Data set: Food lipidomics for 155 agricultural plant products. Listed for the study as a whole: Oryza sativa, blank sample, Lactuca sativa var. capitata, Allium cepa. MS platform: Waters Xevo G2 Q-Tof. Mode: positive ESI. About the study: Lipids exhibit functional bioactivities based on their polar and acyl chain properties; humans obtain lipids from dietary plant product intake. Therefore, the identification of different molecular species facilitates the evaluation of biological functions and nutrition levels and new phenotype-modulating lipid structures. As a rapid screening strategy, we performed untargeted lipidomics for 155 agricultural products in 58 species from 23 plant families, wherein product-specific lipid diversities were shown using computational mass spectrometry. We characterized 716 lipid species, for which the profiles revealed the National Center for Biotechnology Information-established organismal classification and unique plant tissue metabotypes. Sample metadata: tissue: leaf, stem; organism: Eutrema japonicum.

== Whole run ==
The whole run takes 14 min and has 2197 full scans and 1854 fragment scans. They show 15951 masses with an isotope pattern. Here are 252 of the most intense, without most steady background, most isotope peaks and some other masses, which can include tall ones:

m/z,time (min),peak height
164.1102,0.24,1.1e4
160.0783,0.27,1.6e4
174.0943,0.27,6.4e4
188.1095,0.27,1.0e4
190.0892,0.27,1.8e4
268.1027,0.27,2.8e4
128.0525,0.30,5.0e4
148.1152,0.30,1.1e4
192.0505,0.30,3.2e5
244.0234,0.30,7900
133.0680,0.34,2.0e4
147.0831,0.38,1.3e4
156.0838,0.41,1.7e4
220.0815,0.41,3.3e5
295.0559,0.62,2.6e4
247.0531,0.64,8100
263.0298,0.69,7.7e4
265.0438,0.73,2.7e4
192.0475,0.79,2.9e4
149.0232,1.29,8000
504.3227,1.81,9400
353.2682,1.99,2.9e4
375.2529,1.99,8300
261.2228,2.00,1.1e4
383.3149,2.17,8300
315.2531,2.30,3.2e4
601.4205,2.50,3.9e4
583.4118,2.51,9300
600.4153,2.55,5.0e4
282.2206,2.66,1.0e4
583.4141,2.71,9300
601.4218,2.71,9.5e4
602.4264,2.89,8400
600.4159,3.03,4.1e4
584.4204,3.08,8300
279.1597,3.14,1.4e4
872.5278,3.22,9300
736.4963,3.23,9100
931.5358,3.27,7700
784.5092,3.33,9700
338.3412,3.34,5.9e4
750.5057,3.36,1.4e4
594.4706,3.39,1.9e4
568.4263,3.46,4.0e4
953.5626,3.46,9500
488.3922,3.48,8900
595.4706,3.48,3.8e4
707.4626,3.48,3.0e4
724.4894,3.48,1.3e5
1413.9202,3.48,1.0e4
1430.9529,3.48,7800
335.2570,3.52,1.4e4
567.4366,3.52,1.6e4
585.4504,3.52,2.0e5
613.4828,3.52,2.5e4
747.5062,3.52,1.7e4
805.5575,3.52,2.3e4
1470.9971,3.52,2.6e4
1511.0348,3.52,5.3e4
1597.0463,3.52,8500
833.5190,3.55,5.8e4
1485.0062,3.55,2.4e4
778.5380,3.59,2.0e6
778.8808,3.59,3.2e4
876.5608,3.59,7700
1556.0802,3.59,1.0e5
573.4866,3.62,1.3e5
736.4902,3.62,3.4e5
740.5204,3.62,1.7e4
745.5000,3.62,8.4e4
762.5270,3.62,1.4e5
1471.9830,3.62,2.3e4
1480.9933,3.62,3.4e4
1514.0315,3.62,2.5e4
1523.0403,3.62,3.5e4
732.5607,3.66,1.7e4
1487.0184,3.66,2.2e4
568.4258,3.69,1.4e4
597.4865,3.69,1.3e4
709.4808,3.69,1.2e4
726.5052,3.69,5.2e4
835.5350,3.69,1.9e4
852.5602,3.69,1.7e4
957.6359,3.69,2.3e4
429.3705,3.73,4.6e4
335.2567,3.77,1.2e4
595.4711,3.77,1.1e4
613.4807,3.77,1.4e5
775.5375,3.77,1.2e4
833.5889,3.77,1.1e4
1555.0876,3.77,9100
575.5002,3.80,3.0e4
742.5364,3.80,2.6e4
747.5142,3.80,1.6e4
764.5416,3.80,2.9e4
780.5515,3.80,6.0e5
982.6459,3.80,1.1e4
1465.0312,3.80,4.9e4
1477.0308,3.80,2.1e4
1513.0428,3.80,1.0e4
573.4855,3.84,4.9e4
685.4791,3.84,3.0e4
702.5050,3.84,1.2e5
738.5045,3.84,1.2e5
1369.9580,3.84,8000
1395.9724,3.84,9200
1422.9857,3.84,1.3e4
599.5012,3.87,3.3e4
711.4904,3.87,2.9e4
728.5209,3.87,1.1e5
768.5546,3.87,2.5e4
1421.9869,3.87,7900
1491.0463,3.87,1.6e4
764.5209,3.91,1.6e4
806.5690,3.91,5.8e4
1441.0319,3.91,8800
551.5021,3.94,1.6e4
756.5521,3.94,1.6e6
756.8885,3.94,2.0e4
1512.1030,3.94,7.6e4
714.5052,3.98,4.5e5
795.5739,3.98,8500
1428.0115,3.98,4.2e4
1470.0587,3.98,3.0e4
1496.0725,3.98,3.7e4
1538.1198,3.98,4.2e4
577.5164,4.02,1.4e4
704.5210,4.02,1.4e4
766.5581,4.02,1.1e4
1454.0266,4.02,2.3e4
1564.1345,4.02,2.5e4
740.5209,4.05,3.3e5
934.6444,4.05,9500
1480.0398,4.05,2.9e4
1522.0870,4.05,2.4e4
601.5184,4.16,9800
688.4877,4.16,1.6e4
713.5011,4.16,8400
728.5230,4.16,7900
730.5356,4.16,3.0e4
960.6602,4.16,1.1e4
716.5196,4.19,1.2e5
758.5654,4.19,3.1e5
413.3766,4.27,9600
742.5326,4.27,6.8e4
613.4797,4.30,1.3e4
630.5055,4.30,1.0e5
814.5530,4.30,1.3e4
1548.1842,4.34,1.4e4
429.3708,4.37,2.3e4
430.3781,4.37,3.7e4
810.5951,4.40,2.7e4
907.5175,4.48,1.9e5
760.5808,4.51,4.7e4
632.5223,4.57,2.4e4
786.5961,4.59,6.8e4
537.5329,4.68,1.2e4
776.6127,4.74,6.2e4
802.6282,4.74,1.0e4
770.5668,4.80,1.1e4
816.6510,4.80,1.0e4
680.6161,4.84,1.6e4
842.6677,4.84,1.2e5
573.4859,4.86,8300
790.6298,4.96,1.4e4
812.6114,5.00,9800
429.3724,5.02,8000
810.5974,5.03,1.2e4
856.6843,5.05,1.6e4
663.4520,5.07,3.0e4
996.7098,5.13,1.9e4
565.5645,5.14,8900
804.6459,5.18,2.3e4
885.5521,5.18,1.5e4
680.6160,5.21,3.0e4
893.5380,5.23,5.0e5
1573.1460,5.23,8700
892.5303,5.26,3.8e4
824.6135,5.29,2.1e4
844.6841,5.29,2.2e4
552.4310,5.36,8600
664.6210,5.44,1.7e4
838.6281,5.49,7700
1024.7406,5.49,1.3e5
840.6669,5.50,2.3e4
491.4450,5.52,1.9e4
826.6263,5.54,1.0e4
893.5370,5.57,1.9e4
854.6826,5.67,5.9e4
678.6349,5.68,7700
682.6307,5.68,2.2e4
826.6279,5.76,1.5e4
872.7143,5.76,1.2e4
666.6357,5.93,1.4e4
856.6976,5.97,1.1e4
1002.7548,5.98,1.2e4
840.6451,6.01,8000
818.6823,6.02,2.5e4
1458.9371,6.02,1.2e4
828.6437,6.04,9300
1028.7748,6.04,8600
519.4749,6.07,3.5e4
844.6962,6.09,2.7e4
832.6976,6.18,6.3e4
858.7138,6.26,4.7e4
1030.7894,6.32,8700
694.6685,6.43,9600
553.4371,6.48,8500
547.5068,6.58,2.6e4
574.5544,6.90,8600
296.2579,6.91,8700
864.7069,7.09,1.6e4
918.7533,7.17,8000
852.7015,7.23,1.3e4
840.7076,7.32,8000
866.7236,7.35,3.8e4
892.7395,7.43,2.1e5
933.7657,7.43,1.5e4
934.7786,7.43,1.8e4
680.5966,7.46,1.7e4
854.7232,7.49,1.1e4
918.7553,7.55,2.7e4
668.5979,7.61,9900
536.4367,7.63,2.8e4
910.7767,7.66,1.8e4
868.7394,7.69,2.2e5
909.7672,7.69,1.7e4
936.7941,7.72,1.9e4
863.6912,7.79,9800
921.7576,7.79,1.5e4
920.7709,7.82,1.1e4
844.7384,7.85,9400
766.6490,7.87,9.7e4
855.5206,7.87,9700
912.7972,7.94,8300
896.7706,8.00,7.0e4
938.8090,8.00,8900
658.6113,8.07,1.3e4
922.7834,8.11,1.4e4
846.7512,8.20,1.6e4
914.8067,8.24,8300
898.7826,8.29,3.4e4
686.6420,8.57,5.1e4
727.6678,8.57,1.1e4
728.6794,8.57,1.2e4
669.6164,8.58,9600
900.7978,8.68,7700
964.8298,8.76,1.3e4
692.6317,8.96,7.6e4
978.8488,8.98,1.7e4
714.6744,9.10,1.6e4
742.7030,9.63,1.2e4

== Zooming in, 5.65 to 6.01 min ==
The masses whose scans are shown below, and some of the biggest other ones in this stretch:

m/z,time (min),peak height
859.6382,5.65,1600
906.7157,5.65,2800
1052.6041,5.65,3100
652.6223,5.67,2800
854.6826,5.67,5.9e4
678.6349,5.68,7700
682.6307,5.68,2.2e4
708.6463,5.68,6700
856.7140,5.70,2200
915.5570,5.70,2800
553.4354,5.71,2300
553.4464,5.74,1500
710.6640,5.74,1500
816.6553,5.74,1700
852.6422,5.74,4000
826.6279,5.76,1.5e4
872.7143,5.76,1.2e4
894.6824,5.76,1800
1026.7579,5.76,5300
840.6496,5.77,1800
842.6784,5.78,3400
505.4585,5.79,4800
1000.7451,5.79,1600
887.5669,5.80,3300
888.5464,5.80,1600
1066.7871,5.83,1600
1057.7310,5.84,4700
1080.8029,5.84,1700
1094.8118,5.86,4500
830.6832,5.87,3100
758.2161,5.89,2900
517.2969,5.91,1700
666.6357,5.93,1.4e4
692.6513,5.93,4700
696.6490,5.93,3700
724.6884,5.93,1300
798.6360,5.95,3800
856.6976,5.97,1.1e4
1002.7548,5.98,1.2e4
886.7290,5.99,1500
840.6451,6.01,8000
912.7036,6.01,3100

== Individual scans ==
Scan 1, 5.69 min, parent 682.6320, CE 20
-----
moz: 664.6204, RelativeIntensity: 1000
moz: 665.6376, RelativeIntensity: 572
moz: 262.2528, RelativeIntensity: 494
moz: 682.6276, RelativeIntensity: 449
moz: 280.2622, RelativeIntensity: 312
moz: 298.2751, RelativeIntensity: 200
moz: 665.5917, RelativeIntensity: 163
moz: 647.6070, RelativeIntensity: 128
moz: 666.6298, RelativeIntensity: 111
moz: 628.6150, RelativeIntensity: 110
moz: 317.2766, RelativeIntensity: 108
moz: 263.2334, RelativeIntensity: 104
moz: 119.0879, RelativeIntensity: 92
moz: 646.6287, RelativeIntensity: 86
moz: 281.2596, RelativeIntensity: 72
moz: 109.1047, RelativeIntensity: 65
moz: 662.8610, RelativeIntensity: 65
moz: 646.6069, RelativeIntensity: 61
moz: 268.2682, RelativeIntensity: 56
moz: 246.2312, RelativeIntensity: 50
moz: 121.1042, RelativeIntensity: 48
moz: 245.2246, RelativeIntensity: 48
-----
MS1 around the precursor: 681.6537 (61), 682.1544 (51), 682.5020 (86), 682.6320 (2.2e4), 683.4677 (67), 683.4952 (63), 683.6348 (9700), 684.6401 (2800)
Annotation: Likely formula C42H83NO5 ([M+H]+, ion C42H84NO5+).

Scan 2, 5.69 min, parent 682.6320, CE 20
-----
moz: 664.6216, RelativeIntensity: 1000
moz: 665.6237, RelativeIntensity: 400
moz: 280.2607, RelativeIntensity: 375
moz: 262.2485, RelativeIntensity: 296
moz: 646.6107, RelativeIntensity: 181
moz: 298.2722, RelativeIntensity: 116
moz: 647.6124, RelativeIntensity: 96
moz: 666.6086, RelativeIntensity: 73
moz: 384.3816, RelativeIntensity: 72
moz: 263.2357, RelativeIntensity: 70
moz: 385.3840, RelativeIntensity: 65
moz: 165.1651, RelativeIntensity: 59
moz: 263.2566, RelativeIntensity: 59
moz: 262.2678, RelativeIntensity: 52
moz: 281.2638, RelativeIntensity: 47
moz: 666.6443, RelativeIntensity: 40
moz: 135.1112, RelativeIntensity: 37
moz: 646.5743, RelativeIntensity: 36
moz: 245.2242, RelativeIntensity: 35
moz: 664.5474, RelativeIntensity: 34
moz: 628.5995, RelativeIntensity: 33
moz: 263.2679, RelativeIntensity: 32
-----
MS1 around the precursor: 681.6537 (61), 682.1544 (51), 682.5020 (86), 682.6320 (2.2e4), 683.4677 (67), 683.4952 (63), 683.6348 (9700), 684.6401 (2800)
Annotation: Likely formula C42H83NO5 ([M+H]+, ion C42H84NO5+).

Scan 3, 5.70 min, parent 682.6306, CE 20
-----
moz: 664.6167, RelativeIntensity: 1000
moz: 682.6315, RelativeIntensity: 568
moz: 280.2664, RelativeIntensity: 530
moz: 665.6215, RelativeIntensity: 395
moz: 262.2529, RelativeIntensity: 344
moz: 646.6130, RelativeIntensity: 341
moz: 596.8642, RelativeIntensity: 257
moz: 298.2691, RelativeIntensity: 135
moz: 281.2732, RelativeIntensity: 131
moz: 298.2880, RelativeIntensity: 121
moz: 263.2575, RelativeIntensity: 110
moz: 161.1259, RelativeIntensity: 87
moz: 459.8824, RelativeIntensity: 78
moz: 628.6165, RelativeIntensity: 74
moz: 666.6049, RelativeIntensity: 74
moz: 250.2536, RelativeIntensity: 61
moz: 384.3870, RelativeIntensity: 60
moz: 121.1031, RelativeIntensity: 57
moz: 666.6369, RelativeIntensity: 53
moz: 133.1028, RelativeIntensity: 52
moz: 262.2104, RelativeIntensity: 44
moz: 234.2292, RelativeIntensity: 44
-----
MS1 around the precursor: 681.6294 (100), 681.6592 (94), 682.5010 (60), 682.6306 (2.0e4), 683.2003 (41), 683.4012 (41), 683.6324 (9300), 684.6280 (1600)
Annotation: Likely formula C42H83NO5 ([M+H]+, ion C42H84NO5+).

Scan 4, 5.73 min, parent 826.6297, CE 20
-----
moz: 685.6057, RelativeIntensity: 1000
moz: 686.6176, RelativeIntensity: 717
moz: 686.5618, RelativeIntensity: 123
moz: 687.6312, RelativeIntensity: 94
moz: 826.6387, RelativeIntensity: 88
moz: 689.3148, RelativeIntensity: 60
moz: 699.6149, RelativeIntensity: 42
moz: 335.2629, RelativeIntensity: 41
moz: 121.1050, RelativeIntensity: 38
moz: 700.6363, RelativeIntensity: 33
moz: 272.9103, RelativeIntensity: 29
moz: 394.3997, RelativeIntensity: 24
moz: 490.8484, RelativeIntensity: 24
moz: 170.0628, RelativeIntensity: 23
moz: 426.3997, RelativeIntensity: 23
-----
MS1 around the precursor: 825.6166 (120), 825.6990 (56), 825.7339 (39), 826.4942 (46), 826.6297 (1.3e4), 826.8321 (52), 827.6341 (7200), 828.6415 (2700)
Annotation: [M+H]+ of PE 42:3, C47H88NO8P (rule-based lipid annotation).

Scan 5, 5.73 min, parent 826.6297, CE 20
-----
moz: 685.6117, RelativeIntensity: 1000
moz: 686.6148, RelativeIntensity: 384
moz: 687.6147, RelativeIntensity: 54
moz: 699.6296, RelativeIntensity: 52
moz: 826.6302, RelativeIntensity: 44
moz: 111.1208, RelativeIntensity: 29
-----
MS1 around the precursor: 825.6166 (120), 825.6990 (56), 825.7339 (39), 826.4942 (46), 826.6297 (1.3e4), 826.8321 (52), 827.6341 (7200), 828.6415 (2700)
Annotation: phosphatidylethanolamine; PE 42:3; C47H88NO8P; [M+H]+.

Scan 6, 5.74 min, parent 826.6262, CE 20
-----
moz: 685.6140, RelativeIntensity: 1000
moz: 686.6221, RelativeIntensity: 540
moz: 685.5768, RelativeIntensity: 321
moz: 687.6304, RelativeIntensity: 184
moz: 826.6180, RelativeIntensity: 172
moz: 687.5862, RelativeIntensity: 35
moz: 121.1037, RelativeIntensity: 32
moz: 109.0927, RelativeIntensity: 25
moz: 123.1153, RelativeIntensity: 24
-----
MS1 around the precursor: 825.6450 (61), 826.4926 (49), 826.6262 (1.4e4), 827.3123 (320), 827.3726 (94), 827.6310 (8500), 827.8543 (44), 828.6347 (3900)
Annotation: Level 3: PE 42:3 | C47H88NO8P | [M+H]+. Only the total of carbons and double bonds is known.

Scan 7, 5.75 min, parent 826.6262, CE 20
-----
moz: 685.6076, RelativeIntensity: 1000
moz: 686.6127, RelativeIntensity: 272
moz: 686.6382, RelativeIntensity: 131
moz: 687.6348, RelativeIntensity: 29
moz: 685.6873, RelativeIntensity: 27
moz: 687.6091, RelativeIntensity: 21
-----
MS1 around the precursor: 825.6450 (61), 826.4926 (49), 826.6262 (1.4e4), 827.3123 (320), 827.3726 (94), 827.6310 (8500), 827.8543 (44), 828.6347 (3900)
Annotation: Fragments are those of a phosphatidylethanolamine. Mass fits PE 42:3, C47H88NO8P, as [M+H]+.

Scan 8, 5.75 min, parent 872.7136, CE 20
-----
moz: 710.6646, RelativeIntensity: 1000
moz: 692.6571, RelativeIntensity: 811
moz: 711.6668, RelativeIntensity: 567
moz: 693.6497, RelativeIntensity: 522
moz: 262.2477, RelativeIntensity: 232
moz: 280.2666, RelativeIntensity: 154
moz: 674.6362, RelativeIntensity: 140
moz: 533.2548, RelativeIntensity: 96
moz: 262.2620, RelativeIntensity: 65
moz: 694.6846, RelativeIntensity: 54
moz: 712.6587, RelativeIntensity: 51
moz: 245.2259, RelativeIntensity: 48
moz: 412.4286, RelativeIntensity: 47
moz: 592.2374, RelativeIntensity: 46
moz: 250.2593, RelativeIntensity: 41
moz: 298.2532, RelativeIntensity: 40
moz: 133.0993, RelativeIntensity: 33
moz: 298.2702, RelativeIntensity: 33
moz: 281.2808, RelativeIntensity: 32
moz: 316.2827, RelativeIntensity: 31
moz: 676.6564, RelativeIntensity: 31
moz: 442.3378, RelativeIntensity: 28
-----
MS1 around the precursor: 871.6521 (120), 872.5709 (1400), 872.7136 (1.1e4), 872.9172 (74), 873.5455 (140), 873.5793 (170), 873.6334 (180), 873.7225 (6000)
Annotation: Likely formula C50H97NO10 ([M+H]+, ion C50H98NO10+). Class: Sphingolipids.

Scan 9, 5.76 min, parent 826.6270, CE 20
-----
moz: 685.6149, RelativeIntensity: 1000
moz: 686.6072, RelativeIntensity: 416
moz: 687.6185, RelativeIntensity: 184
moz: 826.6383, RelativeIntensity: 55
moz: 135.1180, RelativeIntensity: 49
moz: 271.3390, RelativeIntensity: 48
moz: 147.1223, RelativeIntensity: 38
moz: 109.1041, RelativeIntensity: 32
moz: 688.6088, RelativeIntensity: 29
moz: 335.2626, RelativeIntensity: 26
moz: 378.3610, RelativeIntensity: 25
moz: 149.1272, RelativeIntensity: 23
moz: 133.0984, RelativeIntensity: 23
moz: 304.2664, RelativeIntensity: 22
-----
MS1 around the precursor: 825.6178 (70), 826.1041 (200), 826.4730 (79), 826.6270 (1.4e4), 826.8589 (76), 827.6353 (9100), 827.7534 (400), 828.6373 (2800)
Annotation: phosphatidylethanolamine; PE 42:3; C47H88NO8P; [M+H]+.

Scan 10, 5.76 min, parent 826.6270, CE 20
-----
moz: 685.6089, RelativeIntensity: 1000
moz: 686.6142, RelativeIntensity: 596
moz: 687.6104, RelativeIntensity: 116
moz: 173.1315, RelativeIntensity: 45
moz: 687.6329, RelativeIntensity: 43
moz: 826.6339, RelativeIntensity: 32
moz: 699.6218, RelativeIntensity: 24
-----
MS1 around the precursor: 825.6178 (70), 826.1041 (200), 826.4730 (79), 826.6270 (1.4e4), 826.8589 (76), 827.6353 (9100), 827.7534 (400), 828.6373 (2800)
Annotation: Lipid: PE 42:3 (C47H88NO8P, [M+H]+). Sum composition; the individual chains are not resolved.

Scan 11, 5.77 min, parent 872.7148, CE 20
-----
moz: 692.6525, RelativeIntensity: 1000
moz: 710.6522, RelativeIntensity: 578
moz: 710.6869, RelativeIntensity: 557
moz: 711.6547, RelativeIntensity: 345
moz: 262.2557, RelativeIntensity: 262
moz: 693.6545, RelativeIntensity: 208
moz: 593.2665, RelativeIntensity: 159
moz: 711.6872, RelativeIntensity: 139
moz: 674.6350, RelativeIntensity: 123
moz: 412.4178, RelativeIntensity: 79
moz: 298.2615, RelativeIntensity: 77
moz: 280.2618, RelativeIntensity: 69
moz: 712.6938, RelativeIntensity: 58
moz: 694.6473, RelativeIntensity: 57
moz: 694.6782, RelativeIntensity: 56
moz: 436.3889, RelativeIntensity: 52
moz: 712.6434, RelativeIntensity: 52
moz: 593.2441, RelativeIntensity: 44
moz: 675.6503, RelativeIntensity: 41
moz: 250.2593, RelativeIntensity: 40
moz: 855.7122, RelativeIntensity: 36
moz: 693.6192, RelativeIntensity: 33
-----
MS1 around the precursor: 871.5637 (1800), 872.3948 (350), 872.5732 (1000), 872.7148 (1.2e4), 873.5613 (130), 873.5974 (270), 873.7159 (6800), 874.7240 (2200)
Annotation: Likely formula C50H97NO10 ([M+H]+, ion C50H98NO10+).

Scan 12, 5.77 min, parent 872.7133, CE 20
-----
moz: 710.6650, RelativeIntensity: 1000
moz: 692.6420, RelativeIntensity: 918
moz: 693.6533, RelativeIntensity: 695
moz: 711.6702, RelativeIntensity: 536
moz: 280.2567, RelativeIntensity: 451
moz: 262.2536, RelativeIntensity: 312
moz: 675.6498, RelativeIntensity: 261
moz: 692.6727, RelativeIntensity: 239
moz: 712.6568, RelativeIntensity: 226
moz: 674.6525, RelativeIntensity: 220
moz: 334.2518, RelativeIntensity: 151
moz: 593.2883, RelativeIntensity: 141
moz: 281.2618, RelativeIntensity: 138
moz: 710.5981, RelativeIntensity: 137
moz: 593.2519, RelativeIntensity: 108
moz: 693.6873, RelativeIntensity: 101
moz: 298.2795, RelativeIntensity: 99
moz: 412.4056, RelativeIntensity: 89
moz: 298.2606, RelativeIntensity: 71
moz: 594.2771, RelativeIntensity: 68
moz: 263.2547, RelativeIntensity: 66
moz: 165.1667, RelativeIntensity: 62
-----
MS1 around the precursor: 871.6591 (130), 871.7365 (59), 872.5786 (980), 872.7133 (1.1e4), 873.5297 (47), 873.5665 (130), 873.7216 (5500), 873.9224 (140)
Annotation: Likely formula C50H97NO10 ([M+H]+, ion C50H98NO10+).

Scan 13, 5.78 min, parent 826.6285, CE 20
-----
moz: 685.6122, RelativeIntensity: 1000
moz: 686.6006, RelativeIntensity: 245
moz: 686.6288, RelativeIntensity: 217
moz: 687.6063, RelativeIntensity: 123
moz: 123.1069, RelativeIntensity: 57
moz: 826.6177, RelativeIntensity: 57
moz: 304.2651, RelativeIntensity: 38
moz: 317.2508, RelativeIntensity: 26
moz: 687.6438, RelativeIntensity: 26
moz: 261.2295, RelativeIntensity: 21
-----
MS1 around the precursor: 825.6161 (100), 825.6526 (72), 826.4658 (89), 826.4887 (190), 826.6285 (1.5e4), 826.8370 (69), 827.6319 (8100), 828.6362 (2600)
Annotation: Fragments are those of a phosphatidylethanolamine. Mass fits PE 42:3, C47H88NO8P, as [M+H]+.

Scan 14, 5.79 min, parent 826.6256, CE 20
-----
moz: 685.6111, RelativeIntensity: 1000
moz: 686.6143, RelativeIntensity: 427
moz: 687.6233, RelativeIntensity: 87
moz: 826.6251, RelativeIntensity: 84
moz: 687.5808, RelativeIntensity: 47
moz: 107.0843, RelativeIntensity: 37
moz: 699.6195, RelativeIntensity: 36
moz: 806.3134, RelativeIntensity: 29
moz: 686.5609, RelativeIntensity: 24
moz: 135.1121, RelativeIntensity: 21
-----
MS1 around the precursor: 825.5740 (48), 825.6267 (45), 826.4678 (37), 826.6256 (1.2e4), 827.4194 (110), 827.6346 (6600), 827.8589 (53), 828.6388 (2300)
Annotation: The ion is C47H89NO8P+.

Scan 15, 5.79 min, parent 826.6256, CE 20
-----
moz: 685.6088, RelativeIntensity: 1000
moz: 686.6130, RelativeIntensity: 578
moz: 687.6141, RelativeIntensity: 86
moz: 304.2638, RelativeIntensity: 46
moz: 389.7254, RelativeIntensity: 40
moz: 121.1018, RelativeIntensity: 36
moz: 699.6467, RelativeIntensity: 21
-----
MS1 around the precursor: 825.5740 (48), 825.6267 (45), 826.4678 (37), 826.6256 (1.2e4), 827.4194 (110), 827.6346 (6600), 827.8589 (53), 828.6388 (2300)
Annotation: The ion is C47H89NO8P+. Class: Glycerophospholipids.

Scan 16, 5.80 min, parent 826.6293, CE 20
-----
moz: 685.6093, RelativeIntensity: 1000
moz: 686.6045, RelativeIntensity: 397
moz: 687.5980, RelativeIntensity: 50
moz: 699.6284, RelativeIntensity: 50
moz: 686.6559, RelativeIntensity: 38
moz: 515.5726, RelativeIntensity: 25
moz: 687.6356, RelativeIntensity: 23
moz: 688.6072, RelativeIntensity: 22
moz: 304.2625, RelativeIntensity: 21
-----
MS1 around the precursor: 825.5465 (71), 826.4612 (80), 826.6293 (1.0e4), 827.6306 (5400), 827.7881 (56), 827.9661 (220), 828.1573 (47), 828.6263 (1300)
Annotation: Lipid: PE 42:3 (C47H88NO8P, [M+H]+).

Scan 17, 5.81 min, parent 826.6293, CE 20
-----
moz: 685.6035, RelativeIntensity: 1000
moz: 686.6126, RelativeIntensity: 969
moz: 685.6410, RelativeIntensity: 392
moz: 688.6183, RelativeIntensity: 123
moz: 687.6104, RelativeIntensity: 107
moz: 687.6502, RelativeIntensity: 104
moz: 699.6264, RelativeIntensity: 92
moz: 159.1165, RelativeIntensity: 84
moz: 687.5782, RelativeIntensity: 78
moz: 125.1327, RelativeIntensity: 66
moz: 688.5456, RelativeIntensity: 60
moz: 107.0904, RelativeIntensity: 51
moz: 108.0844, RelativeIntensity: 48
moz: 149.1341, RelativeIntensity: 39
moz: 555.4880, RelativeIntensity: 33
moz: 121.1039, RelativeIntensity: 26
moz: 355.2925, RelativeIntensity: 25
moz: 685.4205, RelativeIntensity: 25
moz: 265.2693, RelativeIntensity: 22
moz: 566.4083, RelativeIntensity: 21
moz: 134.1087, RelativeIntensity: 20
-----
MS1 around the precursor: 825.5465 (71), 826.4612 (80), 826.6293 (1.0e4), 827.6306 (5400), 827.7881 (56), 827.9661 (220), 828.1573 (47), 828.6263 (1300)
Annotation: [M+H]+ of PE 42:3, C47H88NO8P (rule-based lipid annotation). Only the total of carbons and double bonds is known.

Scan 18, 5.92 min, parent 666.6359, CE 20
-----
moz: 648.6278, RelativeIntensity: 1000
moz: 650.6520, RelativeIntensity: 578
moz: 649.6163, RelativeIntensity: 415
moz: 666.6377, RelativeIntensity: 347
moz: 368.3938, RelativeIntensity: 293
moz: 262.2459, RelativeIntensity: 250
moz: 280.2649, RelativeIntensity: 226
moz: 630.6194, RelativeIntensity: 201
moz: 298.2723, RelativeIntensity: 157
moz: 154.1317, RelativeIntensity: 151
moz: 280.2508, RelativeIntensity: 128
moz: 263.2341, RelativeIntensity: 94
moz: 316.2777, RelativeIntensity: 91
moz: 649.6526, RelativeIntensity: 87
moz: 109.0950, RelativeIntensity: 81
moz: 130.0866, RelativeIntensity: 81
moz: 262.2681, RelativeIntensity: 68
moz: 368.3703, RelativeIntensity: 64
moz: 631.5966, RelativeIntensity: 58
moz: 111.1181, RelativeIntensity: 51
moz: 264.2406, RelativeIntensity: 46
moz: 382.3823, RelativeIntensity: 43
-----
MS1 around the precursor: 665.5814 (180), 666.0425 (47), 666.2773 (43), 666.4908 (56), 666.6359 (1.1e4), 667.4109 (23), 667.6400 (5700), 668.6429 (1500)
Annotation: Tentative composition C42H84NO4+.

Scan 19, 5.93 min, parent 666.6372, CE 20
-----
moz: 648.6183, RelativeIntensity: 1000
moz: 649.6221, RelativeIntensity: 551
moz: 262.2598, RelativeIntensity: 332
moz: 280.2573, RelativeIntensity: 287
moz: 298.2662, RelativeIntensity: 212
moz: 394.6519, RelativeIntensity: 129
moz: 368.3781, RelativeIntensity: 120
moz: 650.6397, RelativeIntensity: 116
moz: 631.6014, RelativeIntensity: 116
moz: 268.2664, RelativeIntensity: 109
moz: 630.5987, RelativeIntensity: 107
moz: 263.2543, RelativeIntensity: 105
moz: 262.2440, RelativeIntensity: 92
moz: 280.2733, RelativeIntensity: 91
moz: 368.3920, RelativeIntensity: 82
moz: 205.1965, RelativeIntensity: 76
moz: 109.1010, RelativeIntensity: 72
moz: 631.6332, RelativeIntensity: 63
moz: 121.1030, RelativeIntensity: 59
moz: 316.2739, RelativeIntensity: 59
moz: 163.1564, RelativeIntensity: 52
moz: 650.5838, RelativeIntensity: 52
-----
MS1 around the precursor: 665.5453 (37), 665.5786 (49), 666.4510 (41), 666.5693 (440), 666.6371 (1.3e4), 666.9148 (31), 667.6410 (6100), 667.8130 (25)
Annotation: The ion is C42H84NO4+. A better scan would help confirm this.

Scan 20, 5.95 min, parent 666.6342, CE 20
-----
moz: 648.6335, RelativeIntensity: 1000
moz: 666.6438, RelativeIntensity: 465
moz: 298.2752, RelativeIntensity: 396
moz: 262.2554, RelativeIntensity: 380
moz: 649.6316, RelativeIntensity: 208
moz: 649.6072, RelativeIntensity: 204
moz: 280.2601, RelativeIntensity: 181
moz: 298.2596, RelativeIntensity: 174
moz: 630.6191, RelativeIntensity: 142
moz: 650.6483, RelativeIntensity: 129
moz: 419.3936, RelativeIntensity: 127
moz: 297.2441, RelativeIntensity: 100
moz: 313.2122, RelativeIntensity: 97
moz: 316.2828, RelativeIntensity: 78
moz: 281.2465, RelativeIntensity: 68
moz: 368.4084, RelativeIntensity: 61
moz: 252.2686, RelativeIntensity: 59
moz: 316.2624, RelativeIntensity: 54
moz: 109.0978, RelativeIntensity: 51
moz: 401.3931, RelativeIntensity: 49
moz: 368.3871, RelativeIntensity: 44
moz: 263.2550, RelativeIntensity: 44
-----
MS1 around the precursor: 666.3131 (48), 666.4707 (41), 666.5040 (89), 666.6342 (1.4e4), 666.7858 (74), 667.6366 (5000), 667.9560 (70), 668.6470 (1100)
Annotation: Likely formula C42H83NO4 ([M+H]+, ion C42H84NO4+).

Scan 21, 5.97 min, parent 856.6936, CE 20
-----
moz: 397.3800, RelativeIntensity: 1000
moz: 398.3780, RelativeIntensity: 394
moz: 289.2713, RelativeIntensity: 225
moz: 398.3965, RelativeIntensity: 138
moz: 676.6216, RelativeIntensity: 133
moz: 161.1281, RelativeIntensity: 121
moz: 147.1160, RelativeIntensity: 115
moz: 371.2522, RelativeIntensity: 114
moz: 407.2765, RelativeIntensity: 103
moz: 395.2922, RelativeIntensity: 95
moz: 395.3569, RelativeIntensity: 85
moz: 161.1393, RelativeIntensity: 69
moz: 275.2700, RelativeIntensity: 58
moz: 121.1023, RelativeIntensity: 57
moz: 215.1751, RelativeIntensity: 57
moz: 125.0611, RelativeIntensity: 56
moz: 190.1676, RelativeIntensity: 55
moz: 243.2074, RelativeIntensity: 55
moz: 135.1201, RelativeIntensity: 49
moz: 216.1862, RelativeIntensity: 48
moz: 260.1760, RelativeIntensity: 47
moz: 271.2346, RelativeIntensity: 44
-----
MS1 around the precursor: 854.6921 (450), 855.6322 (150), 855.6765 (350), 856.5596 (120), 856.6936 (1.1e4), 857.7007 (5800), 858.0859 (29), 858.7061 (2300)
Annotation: Tentative composition C53H94NO7+.

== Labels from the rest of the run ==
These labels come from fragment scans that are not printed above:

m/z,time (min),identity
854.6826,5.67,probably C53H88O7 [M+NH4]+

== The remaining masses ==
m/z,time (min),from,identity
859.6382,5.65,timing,probably [M+Na]+ of the molecule that gives 854.6826 (C53H88O7)
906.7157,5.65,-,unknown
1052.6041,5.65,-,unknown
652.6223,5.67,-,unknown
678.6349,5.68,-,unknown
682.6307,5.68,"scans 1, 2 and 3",probably C42H83NO5 [M+H]+
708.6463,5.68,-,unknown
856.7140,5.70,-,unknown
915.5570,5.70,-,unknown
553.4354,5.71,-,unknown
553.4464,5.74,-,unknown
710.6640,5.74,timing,probably an in-source fragment of the molecule that gives 872.7143 (C50H97NO10)
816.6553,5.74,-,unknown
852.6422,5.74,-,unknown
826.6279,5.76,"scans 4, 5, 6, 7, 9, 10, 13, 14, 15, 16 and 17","PE 42:3, C47H88NO8P [M+H]+"
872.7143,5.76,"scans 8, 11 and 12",probably C50H97NO10 [M+H]+
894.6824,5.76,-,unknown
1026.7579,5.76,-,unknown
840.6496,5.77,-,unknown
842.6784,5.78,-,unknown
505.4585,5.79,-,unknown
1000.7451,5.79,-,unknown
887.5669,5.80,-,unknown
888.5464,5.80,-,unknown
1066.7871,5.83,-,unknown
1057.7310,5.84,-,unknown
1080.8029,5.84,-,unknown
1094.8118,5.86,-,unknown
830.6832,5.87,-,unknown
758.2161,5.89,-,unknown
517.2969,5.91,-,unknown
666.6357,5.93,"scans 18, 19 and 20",probably C42H83NO4 [M+H]+
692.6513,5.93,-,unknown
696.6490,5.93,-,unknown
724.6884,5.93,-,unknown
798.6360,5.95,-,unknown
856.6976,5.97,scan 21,tentatively C53H94NO7+
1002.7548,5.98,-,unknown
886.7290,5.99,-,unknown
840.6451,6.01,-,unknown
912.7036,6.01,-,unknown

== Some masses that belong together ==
- At 5.67 min, 2 masses probably come from one molecule, C53H88O7: 854.6826 [M+NH4]+ and 859.6382 [M+Na]+.
- At 5.76 min, 2 masses probably come from one molecule, C50H97NO10: 872.7143 [M+H]+ and 710.6640 fragment.